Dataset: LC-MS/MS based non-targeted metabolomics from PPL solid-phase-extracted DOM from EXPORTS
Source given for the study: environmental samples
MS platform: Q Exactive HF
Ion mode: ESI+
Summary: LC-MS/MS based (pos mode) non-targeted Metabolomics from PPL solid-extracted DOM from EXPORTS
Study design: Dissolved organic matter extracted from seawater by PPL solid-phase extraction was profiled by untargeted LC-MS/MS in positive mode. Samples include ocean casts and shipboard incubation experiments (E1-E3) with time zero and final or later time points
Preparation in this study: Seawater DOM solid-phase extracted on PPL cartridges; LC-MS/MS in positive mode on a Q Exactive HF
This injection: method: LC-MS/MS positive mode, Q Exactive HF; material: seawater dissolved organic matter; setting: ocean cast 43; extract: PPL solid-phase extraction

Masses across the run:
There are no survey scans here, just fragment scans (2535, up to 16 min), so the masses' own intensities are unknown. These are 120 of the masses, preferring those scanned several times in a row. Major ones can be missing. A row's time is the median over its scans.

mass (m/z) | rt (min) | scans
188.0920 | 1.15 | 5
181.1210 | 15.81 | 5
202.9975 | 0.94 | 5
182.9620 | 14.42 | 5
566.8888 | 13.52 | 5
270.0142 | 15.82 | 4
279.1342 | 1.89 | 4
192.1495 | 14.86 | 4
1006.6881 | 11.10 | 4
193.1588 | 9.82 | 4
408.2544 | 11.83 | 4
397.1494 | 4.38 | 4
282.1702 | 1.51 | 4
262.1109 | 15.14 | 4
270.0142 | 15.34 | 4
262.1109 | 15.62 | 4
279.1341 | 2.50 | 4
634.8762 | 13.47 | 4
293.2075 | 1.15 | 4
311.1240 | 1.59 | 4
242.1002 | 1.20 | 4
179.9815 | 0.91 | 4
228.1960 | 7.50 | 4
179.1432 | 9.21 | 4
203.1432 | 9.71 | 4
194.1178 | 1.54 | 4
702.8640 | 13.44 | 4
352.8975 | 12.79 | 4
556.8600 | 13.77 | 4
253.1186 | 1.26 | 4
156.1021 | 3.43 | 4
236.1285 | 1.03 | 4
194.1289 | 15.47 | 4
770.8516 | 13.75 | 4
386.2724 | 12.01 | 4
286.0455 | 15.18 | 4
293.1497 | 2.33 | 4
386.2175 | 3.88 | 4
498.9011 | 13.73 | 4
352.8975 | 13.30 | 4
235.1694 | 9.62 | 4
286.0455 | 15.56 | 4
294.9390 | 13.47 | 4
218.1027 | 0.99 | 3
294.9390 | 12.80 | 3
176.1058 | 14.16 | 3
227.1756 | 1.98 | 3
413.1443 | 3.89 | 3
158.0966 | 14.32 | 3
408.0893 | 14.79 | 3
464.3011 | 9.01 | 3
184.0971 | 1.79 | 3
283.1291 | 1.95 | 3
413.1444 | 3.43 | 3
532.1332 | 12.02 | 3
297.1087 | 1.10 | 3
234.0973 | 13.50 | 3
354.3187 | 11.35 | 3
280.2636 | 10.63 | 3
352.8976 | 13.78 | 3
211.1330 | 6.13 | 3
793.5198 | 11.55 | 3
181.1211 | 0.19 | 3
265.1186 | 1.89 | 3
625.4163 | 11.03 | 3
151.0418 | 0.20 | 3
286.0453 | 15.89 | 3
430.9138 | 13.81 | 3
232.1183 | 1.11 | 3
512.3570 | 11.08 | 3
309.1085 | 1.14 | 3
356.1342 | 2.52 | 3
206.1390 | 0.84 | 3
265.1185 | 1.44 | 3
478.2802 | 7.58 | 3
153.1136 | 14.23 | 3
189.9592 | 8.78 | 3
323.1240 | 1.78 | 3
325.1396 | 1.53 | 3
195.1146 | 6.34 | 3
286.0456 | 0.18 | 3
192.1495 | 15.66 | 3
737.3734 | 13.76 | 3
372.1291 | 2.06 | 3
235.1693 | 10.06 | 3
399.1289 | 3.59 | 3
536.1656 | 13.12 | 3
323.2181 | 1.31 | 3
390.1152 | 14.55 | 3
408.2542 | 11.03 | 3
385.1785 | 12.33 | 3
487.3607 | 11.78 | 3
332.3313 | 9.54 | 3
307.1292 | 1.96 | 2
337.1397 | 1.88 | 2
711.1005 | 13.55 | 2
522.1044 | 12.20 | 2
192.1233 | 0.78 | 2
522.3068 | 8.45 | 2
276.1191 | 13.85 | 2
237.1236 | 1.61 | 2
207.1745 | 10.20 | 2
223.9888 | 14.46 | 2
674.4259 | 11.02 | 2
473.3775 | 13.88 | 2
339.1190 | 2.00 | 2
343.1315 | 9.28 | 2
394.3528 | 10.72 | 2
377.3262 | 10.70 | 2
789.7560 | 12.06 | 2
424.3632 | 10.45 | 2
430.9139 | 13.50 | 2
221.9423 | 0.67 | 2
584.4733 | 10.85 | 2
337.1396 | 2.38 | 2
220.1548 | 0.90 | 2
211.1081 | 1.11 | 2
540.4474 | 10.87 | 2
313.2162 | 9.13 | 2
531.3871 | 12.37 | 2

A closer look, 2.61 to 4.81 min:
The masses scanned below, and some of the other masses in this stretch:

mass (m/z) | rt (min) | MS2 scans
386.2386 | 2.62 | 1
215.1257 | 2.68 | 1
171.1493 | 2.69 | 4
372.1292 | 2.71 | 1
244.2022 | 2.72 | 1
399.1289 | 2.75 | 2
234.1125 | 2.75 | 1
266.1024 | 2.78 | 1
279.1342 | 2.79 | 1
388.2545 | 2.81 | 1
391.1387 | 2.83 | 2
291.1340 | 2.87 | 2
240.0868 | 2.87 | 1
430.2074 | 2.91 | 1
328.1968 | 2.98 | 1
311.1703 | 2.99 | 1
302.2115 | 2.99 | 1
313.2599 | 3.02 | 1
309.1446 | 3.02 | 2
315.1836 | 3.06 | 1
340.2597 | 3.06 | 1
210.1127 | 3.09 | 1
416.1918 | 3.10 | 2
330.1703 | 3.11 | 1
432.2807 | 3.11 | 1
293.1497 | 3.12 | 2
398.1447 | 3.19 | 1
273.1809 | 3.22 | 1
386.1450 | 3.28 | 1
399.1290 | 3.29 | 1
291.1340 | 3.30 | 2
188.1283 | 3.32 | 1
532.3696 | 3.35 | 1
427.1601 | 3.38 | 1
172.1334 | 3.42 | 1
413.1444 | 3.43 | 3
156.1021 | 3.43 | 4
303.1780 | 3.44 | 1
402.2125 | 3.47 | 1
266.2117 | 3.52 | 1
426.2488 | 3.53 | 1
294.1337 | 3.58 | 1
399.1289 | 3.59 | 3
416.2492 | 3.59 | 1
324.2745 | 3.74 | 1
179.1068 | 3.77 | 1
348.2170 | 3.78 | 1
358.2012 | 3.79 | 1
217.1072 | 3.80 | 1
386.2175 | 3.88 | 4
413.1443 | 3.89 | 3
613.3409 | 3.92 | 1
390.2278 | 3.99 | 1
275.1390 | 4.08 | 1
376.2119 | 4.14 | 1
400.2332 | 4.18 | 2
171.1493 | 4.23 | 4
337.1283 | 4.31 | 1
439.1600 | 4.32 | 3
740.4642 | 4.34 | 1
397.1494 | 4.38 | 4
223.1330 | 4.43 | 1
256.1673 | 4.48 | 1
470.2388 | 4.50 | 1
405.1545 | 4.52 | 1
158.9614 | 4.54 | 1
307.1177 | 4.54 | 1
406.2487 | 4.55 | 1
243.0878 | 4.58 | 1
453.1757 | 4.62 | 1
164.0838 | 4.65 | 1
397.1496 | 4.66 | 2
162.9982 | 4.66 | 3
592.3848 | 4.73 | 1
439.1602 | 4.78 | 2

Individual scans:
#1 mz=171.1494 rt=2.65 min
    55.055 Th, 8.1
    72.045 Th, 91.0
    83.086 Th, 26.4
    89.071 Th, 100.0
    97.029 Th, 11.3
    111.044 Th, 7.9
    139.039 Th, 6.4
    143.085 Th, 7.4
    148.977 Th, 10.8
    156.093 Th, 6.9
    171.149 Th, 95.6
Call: Likely formula C9H18N2O ([M+H]+, ion C9H19N2O+).
Chance of each structure for C9H18N2O [M+H]+: 0.14 3-Cyclohexyl-1,1-dimethylurea, CN(C)C(=O)NC1CCCCC1; 0.86 other
Annotated peaks: 171.149: precursor; 89.071: C3H9N2O+ loss of C6H10; 83.086: C6H11+ loss of C3H8N2O; 72.045: C3H6NO+ loss of C6H13N; 55.055: C4H7+ loss of C5H12N2O

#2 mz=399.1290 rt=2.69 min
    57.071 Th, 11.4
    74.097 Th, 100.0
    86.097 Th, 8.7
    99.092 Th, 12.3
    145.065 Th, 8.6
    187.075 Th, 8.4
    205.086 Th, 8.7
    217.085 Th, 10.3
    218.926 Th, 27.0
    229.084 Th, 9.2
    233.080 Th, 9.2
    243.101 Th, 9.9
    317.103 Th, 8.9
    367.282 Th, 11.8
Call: Ion formula probably C18H23O10+. This scan alone may not settle the call. Much of the strong signal is not assigned to this ion.

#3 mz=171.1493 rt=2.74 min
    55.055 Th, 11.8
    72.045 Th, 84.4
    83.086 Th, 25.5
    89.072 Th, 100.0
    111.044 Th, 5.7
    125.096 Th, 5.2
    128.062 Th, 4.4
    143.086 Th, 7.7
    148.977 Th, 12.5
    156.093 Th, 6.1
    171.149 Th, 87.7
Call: Tentatively 3-Cyclohexyl-1,1-dimethylurea, CN(C)C(=O)NC1CCCCC1 (C9H18N2O, [M+H]+).
Chance of each structure for C9H18N2O [M+H]+: 0.64 3-Cyclohexyl-1,1-dimethylurea, CN(C)C(=O)NC1CCCCC1; 0.36 other
Annotated peaks: 171.149: precursor; 125.096: C8H13O+ loss of CH6N2; 89.072: C3H9N2O+ loss of C6H10; 83.086: C6H11+ loss of C3H8N2O; 72.045: C3H6NO+ loss of C6H13N; 55.055: C4H7+ loss of C5H12N2O

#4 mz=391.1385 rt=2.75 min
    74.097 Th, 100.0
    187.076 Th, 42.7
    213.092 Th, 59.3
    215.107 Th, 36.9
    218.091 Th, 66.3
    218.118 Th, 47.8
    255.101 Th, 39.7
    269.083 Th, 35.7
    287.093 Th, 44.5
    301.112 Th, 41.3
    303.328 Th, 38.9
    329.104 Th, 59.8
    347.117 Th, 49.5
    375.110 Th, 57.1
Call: Ion formula probably C20H23O8+.

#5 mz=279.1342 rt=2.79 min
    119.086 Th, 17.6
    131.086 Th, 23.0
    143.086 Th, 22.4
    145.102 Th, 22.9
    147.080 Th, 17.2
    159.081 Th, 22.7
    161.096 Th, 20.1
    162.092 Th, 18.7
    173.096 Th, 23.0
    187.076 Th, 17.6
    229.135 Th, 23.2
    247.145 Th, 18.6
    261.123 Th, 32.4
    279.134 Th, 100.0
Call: Ion formula probably C14H19N2O4+.
Annotated peaks: 279.134: precursor; 187.076: C12H11O2+ loss of C2H8N2O2; 173.096: C12H13O+ loss of C2H6N2O3; 162.092: C10H12NO+ loss of C4H7NO3; 161.096: C11H13O+ loss of C3H6N2O3; 159.081: C11H11O+ loss of C3H8N2O3; 147.080: C10H11O+ loss of C4H8N2O3; 145.102: C11H13+ loss of C3H6N2O4; 143.086: C11H11+ loss of C3H8N2O4; 131.086: C10H11+ loss of C4H8N2O4; 119.086: C9H11+ loss of C5H8N2O4

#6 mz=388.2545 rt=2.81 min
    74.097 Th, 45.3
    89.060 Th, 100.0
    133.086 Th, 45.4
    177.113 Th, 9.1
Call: Composition C16H38NO9+; not identified further. Likely class: Organooxygen compounds.
Annotated peaks: 177.113: C8H17O4+; 133.086: C6H13O3+; 89.060: C4H9O2+

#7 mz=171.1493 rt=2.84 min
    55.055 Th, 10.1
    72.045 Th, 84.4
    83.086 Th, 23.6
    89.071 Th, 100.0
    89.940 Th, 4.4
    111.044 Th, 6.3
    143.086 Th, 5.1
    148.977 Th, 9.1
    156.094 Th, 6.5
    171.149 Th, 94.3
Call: Likely formula C9H18N2O ([M+H]+, ion C9H19N2O+).
Chance of each structure for C9H18N2O [M+H]+: 0.14 3-Cyclohexyl-1,1-dimethylurea, CN(C)C(=O)NC1CCCCC1; 0.86 other
Annotated peaks: 171.149: precursor; 89.071: C3H9N2O+ loss of C6H10; 83.086: C6H11+ loss of C3H8N2O; 72.045: C3H6NO+ loss of C6H13N; 55.055: C4H7+ loss of C5H12N2O

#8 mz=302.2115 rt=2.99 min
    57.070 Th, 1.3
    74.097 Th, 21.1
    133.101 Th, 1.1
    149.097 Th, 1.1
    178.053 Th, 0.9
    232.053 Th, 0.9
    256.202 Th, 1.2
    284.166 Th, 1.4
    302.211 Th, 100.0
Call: Composition C19H28NO2+; not identified further.
Annotated peaks: 302.211: precursor; 149.097: C10H13O+ loss of C9H15NO; 74.097: C4H12N+; 57.070: C4H9+

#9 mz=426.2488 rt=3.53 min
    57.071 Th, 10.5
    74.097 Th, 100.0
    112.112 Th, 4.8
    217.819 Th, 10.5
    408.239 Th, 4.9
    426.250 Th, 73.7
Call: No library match. Formula candidates: C22H36NO7+ 0.87. If right, neutral C22H35NO7, [M+H]+. Assuming C22H36NO7+: fragment formulas: 408.239 C22H34NO6+, 112.112 C7H14N+, 74.097 C4H12N+, 57.071 C4H9+.

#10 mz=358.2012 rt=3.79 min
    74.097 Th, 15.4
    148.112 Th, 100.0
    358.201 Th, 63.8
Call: Ion formula probably C21H28NO4+.
Annotated peaks: 358.201: precursor; 148.112: C10H14N+; 74.097: C4H12N+

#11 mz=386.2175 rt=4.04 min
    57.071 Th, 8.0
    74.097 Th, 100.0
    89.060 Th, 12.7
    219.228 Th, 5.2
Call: Ion formula probably C19H32NO7+. This ion alone may not settle the call.
Annotated peaks: 89.060: C4H9O2+; 74.097: C4H12N+; 57.071: C4H9+

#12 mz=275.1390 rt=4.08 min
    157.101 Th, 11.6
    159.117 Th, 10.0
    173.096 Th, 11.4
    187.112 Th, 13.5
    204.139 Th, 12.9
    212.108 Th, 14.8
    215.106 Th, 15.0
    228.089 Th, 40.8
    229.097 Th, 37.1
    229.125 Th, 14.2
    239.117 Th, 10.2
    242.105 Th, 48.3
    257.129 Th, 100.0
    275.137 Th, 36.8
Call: Likely formula C15H18N2O3 ([M+H]+, ion C15H19N2O3+).
Annotated peaks: 275.137: precursor; 257.129: C15H17N2O2+ loss of H2O; 242.105: C14H14N2O2+•; 212.108: C14H14NO+ loss of CH5NO2; 204.139: C13H18NO+ loss of C2HNO2; 187.112: C13H15O+ loss of C2H4N2O2; 173.096: C12H13O+ loss of C3H6N2O2; 159.117: C12H15+ loss of C3H4N2O3; 157.101: C12H13+ loss of C3H6N2O3

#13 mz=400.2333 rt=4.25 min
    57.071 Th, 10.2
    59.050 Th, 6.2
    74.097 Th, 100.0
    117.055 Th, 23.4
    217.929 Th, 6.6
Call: Ion formula probably C20H34NO7+.
Annotated peaks: 117.055: C5H9O3+; 59.050: C3H7O+; 57.071: C4H9+

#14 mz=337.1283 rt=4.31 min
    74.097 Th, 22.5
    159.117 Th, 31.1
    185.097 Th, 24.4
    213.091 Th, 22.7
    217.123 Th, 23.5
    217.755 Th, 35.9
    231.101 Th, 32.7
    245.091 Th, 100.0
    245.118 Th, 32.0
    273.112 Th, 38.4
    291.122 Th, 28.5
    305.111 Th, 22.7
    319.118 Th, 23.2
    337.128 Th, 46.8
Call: Likely formula C17H20O7 ([M+H]+, ion C17H21O7+).
Annotated peaks: 337.128: precursor; 319.118: C17H19O6+ loss of H2O; 245.118: C15H17O3+ loss of C2H4O4; 217.123: C14H17O2+ loss of C3H4O5; 213.091: C14H13O2+ loss of C3H8O5; 185.097: C13H13O+ loss of C4H8O6; 159.117: C12H15+ loss of C5H6O7

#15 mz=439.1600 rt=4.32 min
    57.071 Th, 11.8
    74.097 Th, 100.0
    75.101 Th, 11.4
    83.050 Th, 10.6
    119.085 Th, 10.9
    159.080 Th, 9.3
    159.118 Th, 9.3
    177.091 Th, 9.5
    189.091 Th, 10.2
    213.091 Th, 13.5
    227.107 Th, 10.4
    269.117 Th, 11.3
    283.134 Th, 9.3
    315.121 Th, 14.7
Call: Ion formula probably C21H27O10+. This scan alone may not settle the call.

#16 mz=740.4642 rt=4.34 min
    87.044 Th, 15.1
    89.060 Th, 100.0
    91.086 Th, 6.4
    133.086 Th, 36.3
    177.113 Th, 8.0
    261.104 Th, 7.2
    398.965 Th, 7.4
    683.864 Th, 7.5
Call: [M+NH4]+ of C32H66O17, probably HO-PEG16-OH, OCCOCCOCCOCCOCCOCCOCCOCCOCCOCCOCCOCCOCCOCCOCCOCCO. Likely class: Organooxygen compounds.
Chance of each structure for C32H66O17 [M+NH4]+: 0.82 HO-PEG16-OH, OCCOCCOCCOCCOCCOCCOCCOCCOCCOCCOCCOCCOCCOCCOCCOCCO; 0.18 other
Annotated peaks: 177.113: C8H17O4+ from *CCOCCOCCOCCO; 133.086: C6H13O3+ from *CCOCCOCCO; 89.060: C4H9O2+ from *CCOCCO; 87.044: C4H7O2+

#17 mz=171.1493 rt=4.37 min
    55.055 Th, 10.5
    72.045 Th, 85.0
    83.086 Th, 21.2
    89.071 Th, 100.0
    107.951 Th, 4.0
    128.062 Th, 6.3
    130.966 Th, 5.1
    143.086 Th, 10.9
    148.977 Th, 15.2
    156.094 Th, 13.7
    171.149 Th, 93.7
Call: Tentatively 3-Cyclohexyl-1,1-dimethylurea, CN(C)C(=O)NC1CCCCC1 (C9H18N2O, [M+H]+).
Chance of each structure for C9H18N2O [M+H]+: 0.55 3-Cyclohexyl-1,1-dimethylurea, CN(C)C(=O)NC1CCCCC1; 0.45 other
Annotated peaks: 171.149: precursor; 89.071: C3H9N2O+ loss of C6H10; 83.086: C6H11+ loss of C3H8N2O; 72.045: C3H6NO+ loss of C6H13N; 55.055: C4H7+ loss of C5H12N2O

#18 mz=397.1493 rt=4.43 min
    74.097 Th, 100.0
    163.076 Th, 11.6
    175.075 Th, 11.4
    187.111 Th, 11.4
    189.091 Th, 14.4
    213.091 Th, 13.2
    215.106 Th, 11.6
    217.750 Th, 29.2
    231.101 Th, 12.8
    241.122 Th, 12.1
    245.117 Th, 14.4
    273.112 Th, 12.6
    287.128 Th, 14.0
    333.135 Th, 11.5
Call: Likely formula C19H24O9 ([M+H]+, ion C19H25O9+).

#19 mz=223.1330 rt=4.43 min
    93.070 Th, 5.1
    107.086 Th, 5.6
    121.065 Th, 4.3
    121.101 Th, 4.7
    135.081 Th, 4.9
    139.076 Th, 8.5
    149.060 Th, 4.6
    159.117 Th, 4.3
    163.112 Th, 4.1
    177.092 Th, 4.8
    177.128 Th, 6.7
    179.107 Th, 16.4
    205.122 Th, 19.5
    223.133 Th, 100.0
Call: Likely formula C13H18O3 ([M+H]+, ion C13H19O3+).
Annotated peaks: 223.133: precursor; 205.122: C13H17O2+ loss of H2O; 179.107: C11H15O2+ loss of C2H4O; 177.128: C12H17O+ loss of CH2O2; 177.092: C11H13O2+ loss of C2H6O; 163.112: C11H15O+ loss of C2H4O2; 159.117: C12H15+ loss of CH2O2 + H2O; 149.060: C9H9O2+ loss of C4H10O; 139.076: C8H11O2+ loss of C5H8O; 135.081: C9H11O+ loss of C4H8O2; 121.101: C9H13+ loss of C4H6O3; 121.065: C8H9O+ loss of C5H10O2; 107.086: C8H11+ loss of C5H8O3; 93.070: C7H9+ loss of C6H10O3

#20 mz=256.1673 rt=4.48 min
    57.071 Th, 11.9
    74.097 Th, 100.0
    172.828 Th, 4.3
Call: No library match. Formula candidates: C10H27NO4P+ 0.27. Small ions: 74.097 C4H12N+.

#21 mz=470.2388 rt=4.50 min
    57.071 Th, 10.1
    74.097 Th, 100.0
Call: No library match. Formula candidates: C23H36NO9+ 0.59. Small ions: 74.097 C4H12N+.

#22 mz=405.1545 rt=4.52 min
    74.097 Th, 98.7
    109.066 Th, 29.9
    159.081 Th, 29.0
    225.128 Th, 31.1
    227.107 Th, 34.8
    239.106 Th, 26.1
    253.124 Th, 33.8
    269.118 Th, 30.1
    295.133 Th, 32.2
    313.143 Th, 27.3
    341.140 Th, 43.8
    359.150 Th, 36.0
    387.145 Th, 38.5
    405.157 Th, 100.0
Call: Likely formula C21H24O8 ([M+H]+, ion C21H25O8+).
Annotated peaks: 405.157: precursor; 387.145: C21H23O7+ loss of H2O; 359.150: C20H23O6+ loss of CH2O2; 341.140: C20H21O5+ loss of CH2O2 + H2O; 295.133: C19H19O3+ loss of C2H6O5; 269.118: C17H17O3+ loss of C4H8O5; 253.124: C17H17O2+ loss of C4H8O6; 227.107: C15H15O2+ loss of C6H10O6; 225.128: C16H17O+ loss of C5H8O7; 159.081: C11H11O+; 109.066: C7H9O+

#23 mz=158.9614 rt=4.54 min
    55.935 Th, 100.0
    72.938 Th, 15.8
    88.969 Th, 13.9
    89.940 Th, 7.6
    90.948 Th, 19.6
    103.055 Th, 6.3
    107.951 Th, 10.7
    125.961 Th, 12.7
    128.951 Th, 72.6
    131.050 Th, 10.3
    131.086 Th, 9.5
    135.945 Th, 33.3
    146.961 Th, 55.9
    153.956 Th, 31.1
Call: Reads as salt cluster ion.

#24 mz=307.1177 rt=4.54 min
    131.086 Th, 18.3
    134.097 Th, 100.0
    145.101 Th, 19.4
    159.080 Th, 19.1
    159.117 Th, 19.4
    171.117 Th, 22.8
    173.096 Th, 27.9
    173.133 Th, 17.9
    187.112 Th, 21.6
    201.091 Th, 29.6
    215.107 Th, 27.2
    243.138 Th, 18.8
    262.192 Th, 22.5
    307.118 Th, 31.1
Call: Likely formula C16H18O6 ([M+H]+, ion C16H19O6+).
Annotated peaks: 307.118: precursor; 215.107: C14H15O2+ loss of C2H4O4; 187.112: C13H15O+ loss of C3H4O5; 173.133: C13H17+ loss of C3H2O6; 173.096: C12H13O+ loss of C4H6O5; 171.117: C13H15+ loss of C3H4O6; 159.117: C12H15+ loss of C4H4O6; 159.080: C11H11O+ loss of C5H8O5; 145.101: C11H13+ loss of C5H6O6; 131.086: C10H11+ loss of C6H8O6

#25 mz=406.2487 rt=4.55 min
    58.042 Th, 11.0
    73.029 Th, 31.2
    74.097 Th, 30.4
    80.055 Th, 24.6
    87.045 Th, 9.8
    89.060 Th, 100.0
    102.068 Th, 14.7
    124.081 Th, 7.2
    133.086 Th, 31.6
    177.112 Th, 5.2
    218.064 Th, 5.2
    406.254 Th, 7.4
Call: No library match. No confident formula. Small ions: 133.086 C6H13O3+, 89.060 C4H9O2+, 87.045 C4H7O2+, 74.097 C4H12N+, 73.029 C3H5O2+. Often a marker: 133.086 (polyethylene glycol unit), 89.060 (polyethylene glycol unit); isomers are possible.

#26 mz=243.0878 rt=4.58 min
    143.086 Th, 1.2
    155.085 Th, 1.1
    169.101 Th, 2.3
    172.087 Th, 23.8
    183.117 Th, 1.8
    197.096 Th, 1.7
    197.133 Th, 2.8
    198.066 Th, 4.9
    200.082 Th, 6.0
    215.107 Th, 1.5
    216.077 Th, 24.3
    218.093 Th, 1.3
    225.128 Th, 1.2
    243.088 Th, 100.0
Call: Tentatively lumichrome, Cc1cc2nc3[nH]c(=O)[nH]c(=O)c3nc2cc1C (C12H10N4O2, [M+H]+). Likely class: Pteridines and derivatives.
Chance of each structure for C12H10N4O2 [M+H]+: 0.67 lumichrome, Cc1cc2nc3[nH]c(=O)[nH]c(=O)c3nc2cc1C; 0.07 8,9-dimethyl-1H-pyrimido[5,4-c]cinnoline-2,4-dione, Cc1cc2nnc3c(=O)[nH]c(=O)[nH]c3c2cc1C; 0.26 other
Annotated peaks: 243.088: precursor; 216.077: C11H10N3O2+ loss of HCN; 200.082: C11H10N3O+ loss of HNCO; 198.066: C11H8N3O+ loss of CH3NO; 172.087: C10H10N3+ loss of C2HNO2

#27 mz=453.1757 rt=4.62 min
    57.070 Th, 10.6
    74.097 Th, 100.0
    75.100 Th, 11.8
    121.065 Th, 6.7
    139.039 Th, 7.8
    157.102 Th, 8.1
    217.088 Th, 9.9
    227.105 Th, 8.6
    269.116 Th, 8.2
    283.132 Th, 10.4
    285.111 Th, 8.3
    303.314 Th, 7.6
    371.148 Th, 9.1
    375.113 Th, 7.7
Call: Ion formula probably C22H29O10+. This scan alone may not settle the call. Much of the strong signal is not assigned to this ion.

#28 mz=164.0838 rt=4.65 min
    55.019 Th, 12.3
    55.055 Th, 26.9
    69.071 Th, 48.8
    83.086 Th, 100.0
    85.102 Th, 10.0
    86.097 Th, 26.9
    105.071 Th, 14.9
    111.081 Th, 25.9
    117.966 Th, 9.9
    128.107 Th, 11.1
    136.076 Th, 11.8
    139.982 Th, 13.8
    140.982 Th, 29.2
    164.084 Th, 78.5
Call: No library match. No confident formula. Precursor loses HCl to 128.107. Small ions: 128.107 C7H14NO+, 111.081 C7H11O+, 105.071 C8H9+, 86.097 C5H12N+, 85.102 C6H13+, 83.086 C6H11+, 69.071 C5H9+. Often a marker: 86.097 (leucine or isoleucine immonium); isomers are possible.

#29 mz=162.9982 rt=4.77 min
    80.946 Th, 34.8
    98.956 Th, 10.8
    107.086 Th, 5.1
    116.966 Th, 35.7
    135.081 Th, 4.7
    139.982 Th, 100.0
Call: Reads as inorganic or metal-containing ion. This scan alone may not settle the call.

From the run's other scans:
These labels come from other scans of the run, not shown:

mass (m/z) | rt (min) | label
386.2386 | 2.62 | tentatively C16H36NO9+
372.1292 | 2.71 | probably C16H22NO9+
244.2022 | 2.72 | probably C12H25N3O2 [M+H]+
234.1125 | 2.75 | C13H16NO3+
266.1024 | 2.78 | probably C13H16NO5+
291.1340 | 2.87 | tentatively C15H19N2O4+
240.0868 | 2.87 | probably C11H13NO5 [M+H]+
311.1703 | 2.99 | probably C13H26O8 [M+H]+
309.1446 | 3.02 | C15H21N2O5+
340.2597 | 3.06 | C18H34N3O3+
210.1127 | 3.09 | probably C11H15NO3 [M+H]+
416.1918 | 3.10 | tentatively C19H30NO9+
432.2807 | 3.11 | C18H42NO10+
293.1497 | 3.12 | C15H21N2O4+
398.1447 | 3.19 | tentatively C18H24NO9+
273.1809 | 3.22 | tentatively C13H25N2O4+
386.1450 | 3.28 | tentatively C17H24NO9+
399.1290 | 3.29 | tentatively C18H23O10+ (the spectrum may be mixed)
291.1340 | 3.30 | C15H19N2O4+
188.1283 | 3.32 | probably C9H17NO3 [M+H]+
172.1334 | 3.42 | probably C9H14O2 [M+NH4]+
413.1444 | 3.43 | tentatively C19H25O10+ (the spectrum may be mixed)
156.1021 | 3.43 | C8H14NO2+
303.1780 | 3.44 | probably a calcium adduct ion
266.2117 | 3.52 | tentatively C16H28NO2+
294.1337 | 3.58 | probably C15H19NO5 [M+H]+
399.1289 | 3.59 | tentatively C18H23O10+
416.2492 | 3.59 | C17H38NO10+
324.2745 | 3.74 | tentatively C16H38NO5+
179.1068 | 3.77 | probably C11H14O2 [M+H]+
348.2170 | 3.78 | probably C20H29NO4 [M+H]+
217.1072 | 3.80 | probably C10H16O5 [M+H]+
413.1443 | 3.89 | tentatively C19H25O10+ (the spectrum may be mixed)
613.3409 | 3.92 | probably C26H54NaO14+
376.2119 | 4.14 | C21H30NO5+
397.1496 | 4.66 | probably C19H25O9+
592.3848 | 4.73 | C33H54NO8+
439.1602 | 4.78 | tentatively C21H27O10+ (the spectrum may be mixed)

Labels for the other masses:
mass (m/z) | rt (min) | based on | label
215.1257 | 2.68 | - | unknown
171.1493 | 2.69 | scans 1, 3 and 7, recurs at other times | tentatively 3-Cyclohexyl-1,1-dimethylurea, C9H18N2O [M+H]+ (perhaps background, or a peak's tail)
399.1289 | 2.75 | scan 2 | tentatively C18H23O10+ (the spectrum may be mixed)
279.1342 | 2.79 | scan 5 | tentatively C14H19N2O4+
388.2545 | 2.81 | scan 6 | C16H38NO9+
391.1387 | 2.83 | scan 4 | tentatively C20H23O8+
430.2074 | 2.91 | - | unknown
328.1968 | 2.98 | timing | probably [M+NH4]+ of the molecule that gives 311.1703 (C13H26O8)
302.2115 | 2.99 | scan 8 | C19H28NO2+
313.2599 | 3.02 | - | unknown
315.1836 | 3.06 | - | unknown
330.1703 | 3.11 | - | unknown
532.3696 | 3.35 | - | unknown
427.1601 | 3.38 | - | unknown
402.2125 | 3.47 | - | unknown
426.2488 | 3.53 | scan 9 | unknown
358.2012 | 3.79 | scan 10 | tentatively C21H28NO4+
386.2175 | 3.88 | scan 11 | tentatively C19H32NO7+
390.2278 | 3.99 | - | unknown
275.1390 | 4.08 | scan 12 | probably C15H18N2O3 [M+H]+
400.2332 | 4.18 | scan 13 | tentatively C20H34NO7+
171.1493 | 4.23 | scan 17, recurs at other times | tentatively 3-Cyclohexyl-1,1-dimethylurea, C9H18N2O [M+H]+ (perhaps background, or a peak's tail)
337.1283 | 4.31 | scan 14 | probably C17H20O7 [M+H]+
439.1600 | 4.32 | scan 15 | tentatively C21H27O10+
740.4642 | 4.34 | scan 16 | likely HO-PEG16-OH, C32H66O17 [M+NH4]+, usually a lab contaminant
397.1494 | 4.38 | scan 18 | probably C19H24O9 [M+H]+
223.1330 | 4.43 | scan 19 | probably C13H18O3 [M+H]+
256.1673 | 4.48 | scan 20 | unknown
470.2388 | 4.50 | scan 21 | unknown
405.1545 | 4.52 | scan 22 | probably C21H24O8 [M+H]+
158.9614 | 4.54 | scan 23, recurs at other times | probably a salt cluster ion (perhaps background, or a peak's tail)
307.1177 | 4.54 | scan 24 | probably C16H18O6 [M+H]+
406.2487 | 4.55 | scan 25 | unknown
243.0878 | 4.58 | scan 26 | tentatively lumichrome, C12H10N4O2 [M+H]+
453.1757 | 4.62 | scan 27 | tentatively C22H29O10+ (the spectrum may be mixed)
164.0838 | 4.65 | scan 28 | unknown
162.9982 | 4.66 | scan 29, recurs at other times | probably an inorganic or metal-containing ion (perhaps background, or a peak's tail)

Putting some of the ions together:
- At 2.99 min, 2 masses probably come from one molecule, C13H26O8: 311.1703 [M+H]+ and 328.1968 [M+NH4]+.